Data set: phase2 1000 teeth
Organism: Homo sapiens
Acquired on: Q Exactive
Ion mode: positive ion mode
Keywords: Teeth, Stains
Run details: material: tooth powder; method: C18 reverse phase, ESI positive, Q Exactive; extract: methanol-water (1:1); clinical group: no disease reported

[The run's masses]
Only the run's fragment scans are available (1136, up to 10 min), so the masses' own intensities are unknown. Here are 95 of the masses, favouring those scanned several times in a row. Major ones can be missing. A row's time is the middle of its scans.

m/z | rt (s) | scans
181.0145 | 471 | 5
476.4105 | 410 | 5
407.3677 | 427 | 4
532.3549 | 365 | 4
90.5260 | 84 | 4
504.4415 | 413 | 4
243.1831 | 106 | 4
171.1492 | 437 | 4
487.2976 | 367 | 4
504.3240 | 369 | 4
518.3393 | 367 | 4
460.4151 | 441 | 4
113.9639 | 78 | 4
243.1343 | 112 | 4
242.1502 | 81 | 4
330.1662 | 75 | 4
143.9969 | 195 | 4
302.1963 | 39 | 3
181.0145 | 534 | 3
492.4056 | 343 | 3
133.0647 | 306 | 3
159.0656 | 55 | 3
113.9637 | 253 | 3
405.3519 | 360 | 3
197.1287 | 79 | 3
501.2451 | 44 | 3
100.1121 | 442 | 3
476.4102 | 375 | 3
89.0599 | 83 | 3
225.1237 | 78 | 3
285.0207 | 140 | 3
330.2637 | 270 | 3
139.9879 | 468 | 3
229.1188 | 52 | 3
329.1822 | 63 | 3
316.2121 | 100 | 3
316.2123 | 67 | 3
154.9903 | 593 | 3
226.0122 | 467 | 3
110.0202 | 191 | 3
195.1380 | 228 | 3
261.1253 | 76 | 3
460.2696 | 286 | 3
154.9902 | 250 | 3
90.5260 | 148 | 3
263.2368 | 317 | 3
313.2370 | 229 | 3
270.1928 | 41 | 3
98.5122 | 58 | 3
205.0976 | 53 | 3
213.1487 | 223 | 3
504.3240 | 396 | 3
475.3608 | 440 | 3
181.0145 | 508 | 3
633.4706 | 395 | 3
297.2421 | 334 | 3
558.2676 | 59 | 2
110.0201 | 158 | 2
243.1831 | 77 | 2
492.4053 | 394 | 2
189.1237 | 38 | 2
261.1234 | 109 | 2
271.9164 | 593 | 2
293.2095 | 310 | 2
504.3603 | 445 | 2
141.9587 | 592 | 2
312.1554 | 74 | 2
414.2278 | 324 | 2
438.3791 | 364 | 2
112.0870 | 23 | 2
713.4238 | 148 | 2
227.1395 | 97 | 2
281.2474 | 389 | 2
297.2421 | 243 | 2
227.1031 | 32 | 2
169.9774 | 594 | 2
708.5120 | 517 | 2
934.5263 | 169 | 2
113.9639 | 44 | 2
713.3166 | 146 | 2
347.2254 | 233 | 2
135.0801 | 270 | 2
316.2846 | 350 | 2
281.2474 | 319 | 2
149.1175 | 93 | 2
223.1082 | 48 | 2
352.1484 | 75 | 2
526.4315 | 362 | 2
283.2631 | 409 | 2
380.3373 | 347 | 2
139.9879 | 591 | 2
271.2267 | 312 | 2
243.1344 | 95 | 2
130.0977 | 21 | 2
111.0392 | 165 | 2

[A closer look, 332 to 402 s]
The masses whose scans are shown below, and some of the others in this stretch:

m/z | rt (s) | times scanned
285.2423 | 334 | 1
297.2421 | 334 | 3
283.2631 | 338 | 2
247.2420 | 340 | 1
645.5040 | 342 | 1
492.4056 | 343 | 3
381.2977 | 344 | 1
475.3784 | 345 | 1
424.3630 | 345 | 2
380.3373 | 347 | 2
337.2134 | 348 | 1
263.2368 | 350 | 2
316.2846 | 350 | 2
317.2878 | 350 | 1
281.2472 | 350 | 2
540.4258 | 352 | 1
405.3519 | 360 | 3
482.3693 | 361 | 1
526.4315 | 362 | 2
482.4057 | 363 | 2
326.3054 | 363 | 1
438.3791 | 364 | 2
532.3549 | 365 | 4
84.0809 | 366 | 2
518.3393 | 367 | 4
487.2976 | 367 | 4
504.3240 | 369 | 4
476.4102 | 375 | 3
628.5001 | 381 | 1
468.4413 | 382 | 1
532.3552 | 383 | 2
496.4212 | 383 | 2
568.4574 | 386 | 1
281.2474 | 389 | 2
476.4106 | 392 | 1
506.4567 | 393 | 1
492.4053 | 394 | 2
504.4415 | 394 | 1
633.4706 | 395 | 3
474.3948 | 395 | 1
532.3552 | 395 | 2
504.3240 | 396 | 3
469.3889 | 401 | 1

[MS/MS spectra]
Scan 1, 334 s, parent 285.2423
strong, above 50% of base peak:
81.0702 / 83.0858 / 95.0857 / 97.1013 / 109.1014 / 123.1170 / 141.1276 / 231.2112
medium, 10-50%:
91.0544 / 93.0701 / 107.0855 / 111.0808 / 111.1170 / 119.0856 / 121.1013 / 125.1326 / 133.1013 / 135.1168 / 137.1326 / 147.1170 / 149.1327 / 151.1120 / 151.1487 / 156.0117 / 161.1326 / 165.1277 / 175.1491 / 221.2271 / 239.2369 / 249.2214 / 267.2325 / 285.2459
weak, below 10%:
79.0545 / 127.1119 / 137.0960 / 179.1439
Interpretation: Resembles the [M+H]+ spectrum of 8-hydroxy-8-(3-octyloxiran-2-yl)octanoic acid (CCCCCCCCC1OC1C(O)CCCCCCC(=O)O, m/z 315.2530); the precursor differs by -CH2O. Likely C17H32O3, observed as [M+H]+. The scaffold is a hypothesis.
Peak assignments:
- 79.0545 C6H7+
- 81.0702 C6H9+
- 83.0858 C6H11+
- 91.0544 C7H7+
- 93.0701 C7H9+
- 95.0857 C7H11+
- 97.1013 C7H13+
- 107.0855 C8H11+
- 109.1014 C8H13+
- 111.0808 C7H11O+
- 111.1170 C8H15+
- 119.0856 C9H11+
- 121.1013 C9H13+
- 123.1170 C9H15+
- 125.1326 C9H17+
- 133.1013 C10H13+
- 135.1168 C10H15+
- 137.0960 C9H13O+
- 137.1326 C10H17+
- 141.1276 C9H17O+
- 147.1170 C11H15+
- 149.1327 C11H17+
- 151.1487 C11H19+
- 221.2271 C16H29+ (CH2O2 + H2O lost)
- 231.2112 C17H27+ (3 H2O lost)
- 249.2214 C17H29O+ (2 H2O lost)
- 285.2459 precursor

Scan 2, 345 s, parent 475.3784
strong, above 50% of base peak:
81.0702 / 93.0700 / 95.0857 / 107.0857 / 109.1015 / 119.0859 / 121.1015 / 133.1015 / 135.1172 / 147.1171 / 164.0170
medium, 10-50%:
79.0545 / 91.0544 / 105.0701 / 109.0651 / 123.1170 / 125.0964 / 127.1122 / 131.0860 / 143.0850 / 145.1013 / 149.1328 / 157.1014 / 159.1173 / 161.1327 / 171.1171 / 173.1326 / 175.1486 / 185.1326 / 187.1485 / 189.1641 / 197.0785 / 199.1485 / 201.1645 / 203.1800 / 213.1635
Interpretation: C30H51O4+; most likely C30H50O4 as [M+H]+. No structure assigned.
Peak assignments:
- 79.0545 C6H7+
- 81.0702 C6H9+
- 91.0544 C7H7+
- 93.0700 C7H9+
- 95.0857 C7H11+
- 105.0701 C8H9+
- 107.0857 C8H11+
- 109.0651 C7H9O+
- 109.1015 C8H13+
- 119.0859 C9H11+
- 121.1015 C9H13+
- 123.1170 C9H15+
- 125.0964 C8H13O+
- 127.1122 C8H15O+
- 131.0860 C10H11+
- 133.1015 C10H13+
- 135.1172 C10H15+
- 143.0850 C11H11+
- 145.1013 C11H13+
- 147.1171 C11H15+
- 149.1328 C11H17+
- 157.1014 C12H13+
- 159.1173 C12H15+
- 161.1327 C12H17+
- 171.1171 C13H15+
- 173.1326 C13H17+
- 175.1486 C13H19+
- 185.1326 C14H17+
- 187.1485 C14H19+
- 189.1641 C14H21+
- 199.1485 C15H19+
- 201.1645 C15H21+
- 203.1800 C15H23+
- 213.1635 C16H21+

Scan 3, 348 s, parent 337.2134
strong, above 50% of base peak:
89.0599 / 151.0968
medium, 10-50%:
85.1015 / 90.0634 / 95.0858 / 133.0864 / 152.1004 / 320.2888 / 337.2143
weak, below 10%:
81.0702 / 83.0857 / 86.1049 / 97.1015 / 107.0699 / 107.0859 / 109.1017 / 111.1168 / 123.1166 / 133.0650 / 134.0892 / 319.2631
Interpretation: Ion formula probably C18H34KO3+. Another ion of the same compound would help confirm this.
Peak assignments:
- 81.0702 C6H9+
- 83.0857 C6H11+
- 85.1015 C6H13+
- 95.0858 C7H11+
- 97.1015 C7H13+
- 107.0699 C4H11O3+
- 107.0859 C8H11+
- 109.1017 C8H13+
- 111.1168 C8H15+
- 123.1166 C9H15+
- 337.2143 precursor

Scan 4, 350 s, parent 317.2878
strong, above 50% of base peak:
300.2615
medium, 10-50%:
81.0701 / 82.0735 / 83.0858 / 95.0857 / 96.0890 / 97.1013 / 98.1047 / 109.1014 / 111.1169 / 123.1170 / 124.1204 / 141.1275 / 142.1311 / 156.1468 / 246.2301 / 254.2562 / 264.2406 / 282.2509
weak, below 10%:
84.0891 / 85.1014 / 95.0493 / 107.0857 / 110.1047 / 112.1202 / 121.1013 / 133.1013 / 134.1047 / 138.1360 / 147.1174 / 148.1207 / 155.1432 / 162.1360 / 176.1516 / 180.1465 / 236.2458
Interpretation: The ion is C18H38NO3+. The selected precursor is its M+1 isotope peak.

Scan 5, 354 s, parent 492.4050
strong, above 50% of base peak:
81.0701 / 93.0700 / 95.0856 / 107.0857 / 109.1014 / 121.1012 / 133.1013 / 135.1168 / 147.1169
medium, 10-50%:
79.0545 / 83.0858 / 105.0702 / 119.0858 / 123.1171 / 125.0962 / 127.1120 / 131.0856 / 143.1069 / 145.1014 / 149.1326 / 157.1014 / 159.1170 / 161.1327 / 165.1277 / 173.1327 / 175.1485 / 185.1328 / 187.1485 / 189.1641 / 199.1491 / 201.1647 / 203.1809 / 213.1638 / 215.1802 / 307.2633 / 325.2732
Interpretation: Comes out with scan 2, and together they fit one molecule, C30H50O4, as [M+H]+ there and [M+NH4]+ here. That would make the ion C30H54NO4+.
Peak assignments:
- 79.0545 C6H7+
- 81.0701 C6H9+
- 83.0858 C6H11+
- 93.0700 C7H9+
- 95.0856 C7H11+
- 105.0702 C8H9+
- 107.0857 C8H11+
- 109.1014 C8H13+
- 119.0858 C9H11+
- 121.1012 C9H13+
- 123.1171 C9H15+
- 125.0962 C8H13O+
- 127.1120 C8H15O+
- 131.0856 C10H11+
- 133.1013 C10H13+
- 135.1168 C10H15+
- 143.1069 C8H15O2+
- 145.1014 C11H13+
- 147.1169 C11H15+
- 149.1326 C11H17+
- 157.1014 C12H13+
- 159.1170 C12H15+
- 161.1327 C12H17+
- 165.1277 C11H17O+
- 173.1327 C13H17+
- 175.1485 C13H19+
- 185.1328 C14H17+
- 187.1485 C14H19+
- 189.1641 C14H21+
- 199.1491 C15H19+
- 201.1647 C15H21+
- 213.1638 C16H21+
- 215.1802 C16H23+
- 307.2633 C20H35O2+
- 325.2732 C20H37O3+
Structure candidates for C30H50O4 [M+NH4]+, most likely first:
- eichlerianic acid, C=C(C)C1CCC2(C)C(CCC3C(C4(C)CCC(C(C)(C)O)O4)CCC32C)C1(C)CCC(=O)O, p=18%
- CC(C)=CCCC(C)=CCCC(C)=CCCC=C(C)CC=CC1(C)CCC(C(C)(C)OO)OO1, p=5%
- C=C(C)C(=O)CCC(C)(O)C1CCC2(C)C1C(O)CC1C3(C)CCC(O)C(C)(C)C3CCC12C, p=5%
- something else, p=72%

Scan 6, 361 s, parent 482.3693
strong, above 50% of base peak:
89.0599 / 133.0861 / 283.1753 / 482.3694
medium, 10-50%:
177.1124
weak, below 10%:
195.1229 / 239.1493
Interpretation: C24H52NO8+; most likely C24H48O8 as [M+NH4]+. No structure assigned.
Peak assignments:
- 89.0599 C4H9O2+
- 133.0861 C6H13O3+
- 177.1124 C8H17O4+
- 195.1229 C8H19O5+
- 239.1493 C10H23O6+
- 283.1753 C12H27O7+
- 482.3694 precursor

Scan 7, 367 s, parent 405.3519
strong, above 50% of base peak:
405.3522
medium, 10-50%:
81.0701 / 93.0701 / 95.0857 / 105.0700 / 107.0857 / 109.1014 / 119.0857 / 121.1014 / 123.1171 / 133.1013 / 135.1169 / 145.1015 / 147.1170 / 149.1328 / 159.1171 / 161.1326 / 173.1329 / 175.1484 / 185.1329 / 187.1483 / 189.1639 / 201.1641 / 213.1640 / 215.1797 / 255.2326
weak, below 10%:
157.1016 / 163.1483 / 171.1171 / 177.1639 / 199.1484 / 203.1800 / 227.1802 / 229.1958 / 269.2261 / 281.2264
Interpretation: The ion is C30H45+.
Peak assignments:
- 81.0701 C6H9+
- 93.0701 C7H9+
- 95.0857 C7H11+
- 105.0700 C8H9+
- 107.0857 C8H11+
- 109.1014 C8H13+
- 119.0857 C9H11+
- 121.1014 C9H13+
- 123.1171 C9H15+
- 133.1013 C10H13+
- 135.1169 C10H15+
- 145.1015 C11H13+
- 147.1170 C11H15+
- 149.1328 C11H17+
- 157.1016 C12H13+
- 159.1171 C12H15+
- 161.1326 C12H17+
- 163.1483 C12H19+
- 171.1171 C13H15+
- 173.1329 C13H17+
- 175.1484 C13H19+
- 177.1639 C13H21+
- 185.1329 C14H17+
- 187.1483 C14H19+
- 189.1639 C14H21+
- 199.1484 C15H19+
- 201.1641 C15H21+
- 203.1800 C15H23+
- 213.1640 C16H21+
- 215.1797 C16H23+
- 227.1802 C17H23+
- 229.1958 C17H25+
- 269.2261 C20H29+
- 281.2264 C21H29+
- 405.3522 precursor
Structure candidates for C30H48O2 [M+H-2H2O]+, most likely first:
- Ganodermadiol, CC(=CCCC(C)C1CCC2(C)C3=CCC4C(C)(CCC(O)C4(C)C)C3=CCC12C)CO, p=11%
- something else, p=89%

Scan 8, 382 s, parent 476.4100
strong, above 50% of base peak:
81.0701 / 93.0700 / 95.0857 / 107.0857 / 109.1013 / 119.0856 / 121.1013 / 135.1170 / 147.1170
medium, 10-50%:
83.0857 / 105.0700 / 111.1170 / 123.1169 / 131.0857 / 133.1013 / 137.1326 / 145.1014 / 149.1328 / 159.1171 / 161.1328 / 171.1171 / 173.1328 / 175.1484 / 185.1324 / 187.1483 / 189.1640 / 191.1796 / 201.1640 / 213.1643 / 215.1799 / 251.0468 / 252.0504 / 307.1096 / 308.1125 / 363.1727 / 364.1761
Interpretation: C30H54NO3+; most likely C30H50O3 as [M+NH4]+. No structure assigned.
Peak assignments:
- 81.0701 C6H9+
- 83.0857 C6H11+
- 93.0700 C7H9+
- 95.0857 C7H11+
- 105.0700 C8H9+
- 107.0857 C8H11+
- 109.1013 C8H13+
- 111.1170 C8H15+
- 119.0856 C9H11+
- 121.1013 C9H13+
- 123.1169 C9H15+
- 131.0857 C10H11+
- 133.1013 C10H13+
- 135.1170 C10H15+
- 137.1326 C10H17+
- 145.1014 C11H13+
- 147.1170 C11H15+
- 149.1328 C11H17+
- 159.1171 C12H15+
- 161.1328 C12H17+
- 171.1171 C13H15+
- 173.1328 C13H17+
- 175.1484 C13H19+
- 185.1324 C14H17+
- 187.1483 C14H19+
- 189.1640 C14H21+
- 191.1796 C14H23+
- 201.1640 C15H21+
- 213.1643 C16H21+
- 215.1799 C16H23+

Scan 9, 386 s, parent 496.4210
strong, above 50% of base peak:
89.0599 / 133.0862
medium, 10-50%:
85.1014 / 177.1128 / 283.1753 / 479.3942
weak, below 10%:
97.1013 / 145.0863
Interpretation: C26H58NO7+; most likely C26H54O7 as [M+NH4]+. No structure assigned.
Peak assignments:
- 85.1014 C6H13+
- 97.1013 C7H13+
- 145.0863 C7H13O3+
- 283.1753 C12H27O7+
- 479.3942 C26H55O7+ (NH3 lost)

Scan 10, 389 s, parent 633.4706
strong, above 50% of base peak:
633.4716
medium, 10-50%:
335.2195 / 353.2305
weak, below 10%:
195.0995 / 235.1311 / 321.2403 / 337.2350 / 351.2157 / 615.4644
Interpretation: C36H66NaO7+; most likely C36H66O7 as [M+Na]+. No structure assigned. Likely class: Fatty Acyls.
Peak assignments:
- 195.0995 C9H16NaO3+
- 235.1311 C12H20NaO3+
- 321.2403 C18H34NaO3+
- 335.2195 C18H32NaO4+
- 337.2350 C18H34NaO4+
- 353.2305 C18H34NaO5+
- 633.4716 precursor
Structure candidates for C36H66O7 [M+Na]+, most likely first:
- CCCCCCC(O)CC=CCCCCCCCC(=O)OOOC(=O)CCCCCCCC=CCC(O)CCCCCC, p=17%
- CCCCCC=CCC(O)C(O)CCCCCCCC(=O)OOC(=O)CCCCCCCC=CCC(O)CCCCCC (in silico), p=13%
- something else, p=70%

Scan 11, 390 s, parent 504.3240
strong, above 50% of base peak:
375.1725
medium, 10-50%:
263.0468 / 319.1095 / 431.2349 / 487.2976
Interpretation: Tentatively CC(C)(C)c1cc2c(c(C(C)(C)C)c1)OP(=O)(O)Oc1c(cc(C(C)(C)C)cc1C(C)(C)C)C2 (C29H43O4P, [M+NH4]+).
Peak assignments:
- 263.0468 C13H12O4P+
- 319.1095 C17H20O4P+
- 375.1725 C21H28O4P+
- 431.2349 C25H36O4P+ (C4H11N lost)
- 487.2976 C29H44O4P+ (NH3 lost)
Structure candidates for C29H43O4P [M+NH4]+, most likely first:
- CC(C)(C)c1cc2c(c(C(C)(C)C)c1)OP(=O)(O)Oc1c(cc(C(C)(C)C)cc1C(C)(C)C)C2, p=63%
- something else, p=37%

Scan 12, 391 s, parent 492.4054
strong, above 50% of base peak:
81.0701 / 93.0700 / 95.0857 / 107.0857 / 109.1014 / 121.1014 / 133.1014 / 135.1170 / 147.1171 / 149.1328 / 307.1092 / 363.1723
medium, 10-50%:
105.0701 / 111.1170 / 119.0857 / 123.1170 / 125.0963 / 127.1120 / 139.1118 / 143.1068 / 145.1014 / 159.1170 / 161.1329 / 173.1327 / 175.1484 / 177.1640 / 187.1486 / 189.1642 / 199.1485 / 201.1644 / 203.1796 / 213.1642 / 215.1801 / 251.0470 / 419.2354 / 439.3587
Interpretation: C30H54NO4+; most likely C30H50O4 as [M+NH4]+. No structure assigned.
Peak assignments:
- 81.0701 C6H9+
- 93.0700 C7H9+
- 95.0857 C7H11+
- 105.0701 C8H9+
- 107.0857 C8H11+
- 109.1014 C8H13+
- 111.1170 C8H15+
- 119.0857 C9H11+
- 121.1014 C9H13+
- 123.1170 C9H15+
- 125.0963 C8H13O+
- 127.1120 C8H15O+
- 133.1014 C10H13+
- 135.1170 C10H15+
- 139.1118 C9H15O+
- 143.1068 C8H15O2+
- 145.1014 C11H13+
- 147.1171 C11H15+
- 149.1328 C11H17+
- 159.1170 C12H15+
- 161.1329 C12H17+
- 173.1327 C13H17+
- 175.1484 C13H19+
- 177.1640 C13H21+
- 187.1486 C14H19+
- 189.1642 C14H21+
- 199.1485 C15H19+
- 201.1644 C15H21+
- 203.1796 C15H23+
- 213.1642 C16H21+
- 215.1801 C16H23+
- 439.3587 C30H47O2+ (2 H2O + NH3 lost)
Structure candidates for C30H50O4 [M+NH4]+, most likely first:
- eichlerianic acid, C=C(C)C1CCC2(C)C(CCC3C(C4(C)CCC(C(C)(C)O)O4)CCC32C)C1(C)CCC(=O)O, p=28%
- something else, p=72%

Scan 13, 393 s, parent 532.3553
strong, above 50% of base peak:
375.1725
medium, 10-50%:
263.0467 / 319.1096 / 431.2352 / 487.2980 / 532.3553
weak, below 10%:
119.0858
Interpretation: Ion formula probably C31H48NO6+. The selected precursor is its M+2 isotope peak.

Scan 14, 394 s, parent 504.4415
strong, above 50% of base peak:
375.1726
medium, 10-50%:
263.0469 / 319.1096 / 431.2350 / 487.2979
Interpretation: Ion formula probably C32H58NO3+. This scan alone may not settle the call. Much of the strong signal is not assigned to this ion.

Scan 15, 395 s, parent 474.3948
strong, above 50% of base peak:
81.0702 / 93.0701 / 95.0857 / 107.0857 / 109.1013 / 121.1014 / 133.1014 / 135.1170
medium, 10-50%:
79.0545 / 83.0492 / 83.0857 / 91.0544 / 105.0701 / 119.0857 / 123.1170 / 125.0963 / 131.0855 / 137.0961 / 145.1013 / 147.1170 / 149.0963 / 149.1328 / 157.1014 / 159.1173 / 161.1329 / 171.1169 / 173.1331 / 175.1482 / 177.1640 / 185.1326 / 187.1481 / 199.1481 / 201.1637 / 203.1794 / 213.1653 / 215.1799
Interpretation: C30H52NO3+; most likely C30H48O3 as [M+NH4]+. No structure assigned. Likely class: Prenol lipids.
Peak assignments:
- 79.0545 C6H7+
- 81.0702 C6H9+
- 83.0492 C5H7O+
- 83.0857 C6H11+
- 91.0544 C7H7+
- 93.0701 C7H9+
- 95.0857 C7H11+
- 105.0701 C8H9+
- 107.0857 C8H11+
- 109.1013 C8H13+
- 119.0857 C9H11+
- 121.1014 C9H13+
- 123.1170 C9H15+
- 125.0963 C8H13O+
- 131.0855 C10H11+
- 133.1014 C10H13+
- 135.1170 C10H15+
- 137.0961 C9H13O+
- 145.1013 C11H13+
- 147.1170 C11H15+
- 149.0963 C10H13O+
- 149.1328 C11H17+
- 157.1014 C12H13+
- 159.1173 C12H15+
- 161.1329 C12H17+
- 171.1169 C13H15+
- 173.1331 C13H17+
- 175.1482 C13H19+
- 177.1640 C13H21+
- 185.1326 C14H17+
- 187.1481 C14H19+
- 199.1481 C15H19+
- 201.1637 C15H21+
- 203.1794 C15H23+
- 215.1799 C16H23+

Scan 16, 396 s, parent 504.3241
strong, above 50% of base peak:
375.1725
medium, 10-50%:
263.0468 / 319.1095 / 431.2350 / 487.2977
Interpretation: Tentatively CC(C)(C)c1cc2c(c(C(C)(C)C)c1)OP(=O)(O)Oc1c(cc(C(C)(C)C)cc1C(C)(C)C)C2 (C29H43O4P, [M+NH4]+).
Peak assignments:
- 263.0468 C13H12O4P+
- 319.1095 C17H20O4P+
- 375.1725 C21H28O4P+
- 431.2350 C25H36O4P+ (C4H11N lost)
- 487.2977 C29H44O4P+ (NH3 lost)
Structure candidates for C29H43O4P [M+NH4]+, most likely first:
- CC(C)(C)c1cc2c(c(C(C)(C)C)c1)OP(=O)(O)Oc1c(cc(C(C)(C)C)cc1C(C)(C)C)C2, p=63%
- something else, p=37%

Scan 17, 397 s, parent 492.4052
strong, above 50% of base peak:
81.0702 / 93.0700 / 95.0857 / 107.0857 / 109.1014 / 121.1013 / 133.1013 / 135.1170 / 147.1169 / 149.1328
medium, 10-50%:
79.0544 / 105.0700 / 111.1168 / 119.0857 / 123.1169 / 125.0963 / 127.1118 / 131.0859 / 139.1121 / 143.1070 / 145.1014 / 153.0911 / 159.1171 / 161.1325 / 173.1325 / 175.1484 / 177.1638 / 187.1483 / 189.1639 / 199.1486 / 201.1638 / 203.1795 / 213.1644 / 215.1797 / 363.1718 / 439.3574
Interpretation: C30H54NO4+; most likely C30H50O4 as [M+NH4]+. No structure assigned. Likely class: Prenol lipids.
Peak assignments:
- 79.0544 C6H7+
- 81.0702 C6H9+
- 93.0700 C7H9+
- 95.0857 C7H11+
- 105.0700 C8H9+
- 107.0857 C8H11+
- 109.1014 C8H13+
- 111.1168 C8H15+
- 119.0857 C9H11+
- 121.1013 C9H13+
- 123.1169 C9H15+
- 125.0963 C8H13O+
- 127.1118 C8H15O+
- 131.0859 C10H11+
- 133.1013 C10H13+
- 135.1170 C10H15+
- 139.1121 C9H15O+
- 143.1070 C8H15O2+
- 145.1014 C11H13+
- 147.1169 C11H15+
- 149.1328 C11H17+
- 153.0911 C9H13O2+
- 159.1171 C12H15+
- 161.1325 C12H17+
- 173.1325 C13H17+
- 175.1484 C13H19+
- 177.1638 C13H21+
- 187.1483 C14H19+
- 189.1639 C14H21+
- 199.1486 C15H19+
- 201.1638 C15H21+
- 203.1795 C15H23+
- 213.1644 C16H21+
- 215.1797 C16H23+
- 439.3574 C30H47O2+ (2 H2O + NH3 lost)
Structure candidates for C30H50O4 [M+NH4]+, most likely first:
- eichlerianic acid, C=C(C)C1CCC2(C)C(CCC3C(C4(C)CCC(C(C)(C)O)O4)CCC32C)C1(C)CCC(=O)O, p=18%
- CC(C)=CCCC(C)=CCCC(C)=CCCC=C(C)CC=CC1(C)CCC(C(C)(C)OO)OO1, p=5%
- C=C(C)C(=O)CCC(C)(O)C1CCC2(C)C1C(O)CC1C3(C)CCC(O)C(C)(C)C3CCC12C, p=5%
- something else, p=72%

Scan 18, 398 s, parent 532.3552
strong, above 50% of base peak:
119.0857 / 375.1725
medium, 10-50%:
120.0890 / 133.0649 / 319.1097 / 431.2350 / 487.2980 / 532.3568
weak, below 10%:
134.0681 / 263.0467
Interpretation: Precursor loses C2H7N to 487.2980. By mass alone: 119.0857 C9H11+.

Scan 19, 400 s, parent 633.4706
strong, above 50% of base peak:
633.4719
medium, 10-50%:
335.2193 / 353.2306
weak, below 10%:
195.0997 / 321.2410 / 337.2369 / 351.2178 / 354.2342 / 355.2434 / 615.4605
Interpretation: C36H66NaO7+; most likely C36H66O7 as [M+Na]+. No structure assigned.
Peak assignments:
- 195.0997 C9H16NaO3+
- 321.2410 C18H34NaO3+
- 335.2193 C18H32NaO4+
- 351.2178 C20H31O5+
- 353.2306 C18H34NaO5+
- 615.4605 C36H64NaO6+ (H2O lost)
- 633.4719 precursor
Structure candidates for C36H66O7 [M+Na]+, most likely first:
- CCCCCCC(O)CC=CCCCCCCCC(=O)OOOC(=O)CCCCCCCC=CCC(O)CCCCCC, p=17%
- CCCCCC=CCC(O)C(O)CCCCCCCC(=O)OOC(=O)CCCCCCCC=CCC(O)CCCCCC (in silico), p=13%
- something else, p=70%

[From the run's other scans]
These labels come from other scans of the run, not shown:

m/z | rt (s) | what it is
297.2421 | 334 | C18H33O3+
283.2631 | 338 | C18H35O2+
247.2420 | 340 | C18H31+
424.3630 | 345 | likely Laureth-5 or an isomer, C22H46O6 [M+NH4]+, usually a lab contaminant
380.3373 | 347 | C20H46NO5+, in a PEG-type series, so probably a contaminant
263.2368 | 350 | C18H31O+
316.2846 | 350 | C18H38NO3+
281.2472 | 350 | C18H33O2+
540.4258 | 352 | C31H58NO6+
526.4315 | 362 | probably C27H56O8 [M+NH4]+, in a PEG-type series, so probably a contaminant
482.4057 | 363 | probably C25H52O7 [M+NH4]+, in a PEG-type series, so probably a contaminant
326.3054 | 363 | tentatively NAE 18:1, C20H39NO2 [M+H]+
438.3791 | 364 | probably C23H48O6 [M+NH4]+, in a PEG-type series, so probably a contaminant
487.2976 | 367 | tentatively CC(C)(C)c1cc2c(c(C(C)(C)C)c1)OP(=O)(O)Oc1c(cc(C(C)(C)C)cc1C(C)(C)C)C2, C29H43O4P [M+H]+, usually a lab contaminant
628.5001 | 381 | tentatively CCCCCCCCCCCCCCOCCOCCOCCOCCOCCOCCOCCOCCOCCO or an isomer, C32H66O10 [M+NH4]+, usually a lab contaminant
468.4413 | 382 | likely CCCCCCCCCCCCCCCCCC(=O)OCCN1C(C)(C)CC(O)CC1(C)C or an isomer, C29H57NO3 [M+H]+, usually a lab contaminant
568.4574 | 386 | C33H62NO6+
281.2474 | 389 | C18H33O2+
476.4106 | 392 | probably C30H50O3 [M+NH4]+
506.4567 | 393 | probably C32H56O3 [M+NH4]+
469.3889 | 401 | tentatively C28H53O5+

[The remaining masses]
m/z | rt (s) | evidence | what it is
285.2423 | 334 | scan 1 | probably C17H32O3 [M+H]+
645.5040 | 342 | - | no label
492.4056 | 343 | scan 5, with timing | probably [M+NH4]+ of the molecule that gives 475.3784 (C30H50O4)
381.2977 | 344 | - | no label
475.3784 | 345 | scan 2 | probably C30H50O4 [M+H]+
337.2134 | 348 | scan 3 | tentatively C18H34KO3+
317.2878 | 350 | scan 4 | perhaps an isotope peak of C18H38NO3+
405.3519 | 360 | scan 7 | C30H45+
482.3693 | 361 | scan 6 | probably C24H48O8 [M+NH4]+
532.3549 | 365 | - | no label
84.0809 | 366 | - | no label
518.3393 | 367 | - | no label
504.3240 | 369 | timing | probably [M+NH4]+ of the molecule that gives 487.2976 (C29H43O4P), usually a lab contaminant
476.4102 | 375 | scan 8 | probably C30H50O3 [M+NH4]+
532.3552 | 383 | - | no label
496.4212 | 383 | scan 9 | probably C26H54O7 [M+NH4]+
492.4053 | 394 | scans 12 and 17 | probably C30H50O4 [M+NH4]+
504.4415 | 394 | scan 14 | tentatively C32H58NO3+ (the spectrum may be mixed)
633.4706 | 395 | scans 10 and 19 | probably C36H66O7 [M+Na]+
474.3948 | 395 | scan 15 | probably C30H48O3 [M+NH4]+
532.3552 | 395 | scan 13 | perhaps an isotope peak of C31H48NO6+
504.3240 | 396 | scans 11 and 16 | tentatively CC(C)(C)c1cc2c(c(C(C)(C)C)c1)OP(=O)(O)Oc1c(cc(C(C)(C)C)cc1C(C)(C)C)C2, C29H43O4P [M+NH4]+, usually a lab contaminant

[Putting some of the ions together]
- At 345 s, 2 masses probably come from one molecule, C30H50O4: 475.3784 [M+H]+ and 492.4056 [M+NH4]+.
- At 367 s, 2 masses probably come from one molecule, tentatively CC(C)(C)c1cc2c(c(C(C)(C)C)c1)OP(=O)(O)Oc1c(cc(C(C)(C)C)cc1C(C)(C)C)C2 (C29H43O4P), usually a lab contaminant: 487.2976 [M+H]+ and 504.3240 [M+NH4]+.